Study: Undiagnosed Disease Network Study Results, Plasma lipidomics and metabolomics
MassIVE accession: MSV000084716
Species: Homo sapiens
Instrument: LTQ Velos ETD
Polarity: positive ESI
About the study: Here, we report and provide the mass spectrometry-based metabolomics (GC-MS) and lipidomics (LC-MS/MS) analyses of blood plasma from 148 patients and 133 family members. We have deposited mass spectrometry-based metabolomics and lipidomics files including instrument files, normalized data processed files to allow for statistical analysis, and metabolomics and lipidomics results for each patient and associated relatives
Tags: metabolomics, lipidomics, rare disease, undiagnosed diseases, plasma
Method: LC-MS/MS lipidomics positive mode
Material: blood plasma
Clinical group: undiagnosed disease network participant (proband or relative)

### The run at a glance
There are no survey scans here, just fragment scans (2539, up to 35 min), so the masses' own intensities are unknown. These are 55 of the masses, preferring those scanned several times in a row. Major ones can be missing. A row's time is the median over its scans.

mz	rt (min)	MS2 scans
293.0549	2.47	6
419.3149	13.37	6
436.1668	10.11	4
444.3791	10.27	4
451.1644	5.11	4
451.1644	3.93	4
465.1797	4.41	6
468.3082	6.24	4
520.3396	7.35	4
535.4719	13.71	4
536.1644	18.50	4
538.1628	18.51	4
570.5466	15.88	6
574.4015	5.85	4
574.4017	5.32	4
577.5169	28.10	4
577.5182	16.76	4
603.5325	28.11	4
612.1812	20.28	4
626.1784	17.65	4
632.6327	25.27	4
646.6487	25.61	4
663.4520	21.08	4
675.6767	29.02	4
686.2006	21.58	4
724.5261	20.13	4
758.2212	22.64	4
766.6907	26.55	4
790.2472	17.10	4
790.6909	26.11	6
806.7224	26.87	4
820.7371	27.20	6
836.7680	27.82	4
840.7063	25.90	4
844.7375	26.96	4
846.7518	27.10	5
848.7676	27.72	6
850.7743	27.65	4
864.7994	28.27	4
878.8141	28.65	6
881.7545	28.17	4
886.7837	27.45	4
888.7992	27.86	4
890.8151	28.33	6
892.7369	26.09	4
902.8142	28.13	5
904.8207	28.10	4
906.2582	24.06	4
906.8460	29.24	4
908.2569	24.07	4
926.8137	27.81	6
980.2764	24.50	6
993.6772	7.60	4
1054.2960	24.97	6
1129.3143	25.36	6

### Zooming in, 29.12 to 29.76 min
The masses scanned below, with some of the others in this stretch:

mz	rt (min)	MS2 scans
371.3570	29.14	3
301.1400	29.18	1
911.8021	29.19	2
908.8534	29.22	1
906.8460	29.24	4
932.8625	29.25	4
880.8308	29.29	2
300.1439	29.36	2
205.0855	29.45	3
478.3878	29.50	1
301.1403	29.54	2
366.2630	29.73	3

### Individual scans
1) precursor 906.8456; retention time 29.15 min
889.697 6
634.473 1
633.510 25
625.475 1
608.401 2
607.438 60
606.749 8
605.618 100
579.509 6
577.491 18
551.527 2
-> Tentative composition C57H112NO6+. Much of the strong signal is not assigned to this ion.

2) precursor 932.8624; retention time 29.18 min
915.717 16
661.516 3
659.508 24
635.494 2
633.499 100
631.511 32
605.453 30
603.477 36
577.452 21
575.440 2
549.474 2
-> Composition C59H114NO6+; not identified further. This scan alone may not settle the call. Much of the strong signal is not assigned to this ion.

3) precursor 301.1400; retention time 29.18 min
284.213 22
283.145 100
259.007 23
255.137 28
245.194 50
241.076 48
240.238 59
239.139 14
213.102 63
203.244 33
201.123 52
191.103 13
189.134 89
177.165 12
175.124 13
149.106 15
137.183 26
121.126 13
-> Tentative composition C16H22NaO4+. This scan alone may not settle the call.

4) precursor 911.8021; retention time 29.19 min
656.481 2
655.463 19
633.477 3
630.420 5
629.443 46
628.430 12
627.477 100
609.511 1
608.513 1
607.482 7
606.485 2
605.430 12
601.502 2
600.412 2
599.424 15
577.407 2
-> Composition C57H108NaO6+; not identified further. This scan alone may not settle the call. Much of the strong signal is not assigned to this ion.

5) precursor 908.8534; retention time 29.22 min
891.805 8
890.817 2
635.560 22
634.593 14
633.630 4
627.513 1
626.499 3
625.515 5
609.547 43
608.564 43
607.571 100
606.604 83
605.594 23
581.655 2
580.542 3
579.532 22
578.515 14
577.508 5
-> Tentative composition C57H112NO6+. The selected precursor is its M+2 isotope peak.

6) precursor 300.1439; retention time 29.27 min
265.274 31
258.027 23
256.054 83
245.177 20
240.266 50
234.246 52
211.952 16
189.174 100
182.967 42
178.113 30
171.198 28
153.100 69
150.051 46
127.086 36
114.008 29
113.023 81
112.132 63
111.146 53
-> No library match. No formula scored well. Fragments with one fitting formula: 127.086 C6H11N2O+, 113.023 C5H5O3+.

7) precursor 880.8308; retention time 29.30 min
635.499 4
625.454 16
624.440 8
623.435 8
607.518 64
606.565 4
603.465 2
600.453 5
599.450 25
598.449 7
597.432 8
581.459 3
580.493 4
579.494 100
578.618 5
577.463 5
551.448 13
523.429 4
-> Tentative composition C55H110NO6+. This scan alone may not settle the call. Much of the strong signal is not assigned to this ion.

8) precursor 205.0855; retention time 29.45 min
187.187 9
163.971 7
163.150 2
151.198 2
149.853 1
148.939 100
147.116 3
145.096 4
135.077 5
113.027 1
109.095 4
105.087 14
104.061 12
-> Tentative composition C12H13O3+. This scan alone may not settle the call. Much of the strong signal is not assigned to this ion.

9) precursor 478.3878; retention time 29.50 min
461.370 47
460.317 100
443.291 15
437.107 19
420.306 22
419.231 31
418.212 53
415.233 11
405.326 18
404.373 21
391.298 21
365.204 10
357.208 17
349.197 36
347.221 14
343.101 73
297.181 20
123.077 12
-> Tentative composition C29H52NO4+. This scan alone may not settle the call. Much of the strong signal is not assigned to this ion.

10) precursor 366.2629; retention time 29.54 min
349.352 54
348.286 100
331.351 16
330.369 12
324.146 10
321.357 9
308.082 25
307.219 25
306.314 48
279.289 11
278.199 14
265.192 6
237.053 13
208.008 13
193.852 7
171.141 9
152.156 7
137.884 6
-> Tentative composition C21H36NO4+. Much of the strong signal is not assigned to this ion.

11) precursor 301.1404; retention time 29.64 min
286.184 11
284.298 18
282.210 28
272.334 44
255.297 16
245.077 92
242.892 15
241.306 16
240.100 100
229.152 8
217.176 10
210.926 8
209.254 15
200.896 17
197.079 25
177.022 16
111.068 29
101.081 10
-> Tentative composition C16H22NaO4+. This scan alone may not settle the call.

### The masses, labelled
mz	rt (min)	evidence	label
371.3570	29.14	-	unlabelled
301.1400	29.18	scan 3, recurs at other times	tentatively C16H22NaO4+ (perhaps background, or a peak's tail)
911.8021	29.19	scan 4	probably C57H108NaO6+ (the spectrum may be mixed)
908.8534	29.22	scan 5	perhaps an isotope peak of C57H112NO6+
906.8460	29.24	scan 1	tentatively C57H112NO6+ (the spectrum may be mixed)
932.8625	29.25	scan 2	probably C59H114NO6+ (the spectrum may be mixed)
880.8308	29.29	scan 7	tentatively C55H110NO6+ (the spectrum may be mixed)
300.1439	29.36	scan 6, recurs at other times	unlabelled (perhaps background, or a peak's tail)
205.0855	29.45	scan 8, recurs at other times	tentatively C12H13O3+ (the spectrum may be mixed) (perhaps background, or a peak's tail)
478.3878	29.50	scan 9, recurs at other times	tentatively C29H52NO4+ (the spectrum may be mixed) (perhaps background, or a peak's tail)
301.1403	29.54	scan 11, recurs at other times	tentatively C16H22NaO4+ (perhaps background, or a peak's tail)
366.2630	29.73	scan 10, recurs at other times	tentatively C21H36NO4+ (the spectrum may be mixed) (perhaps background, or a peak's tail)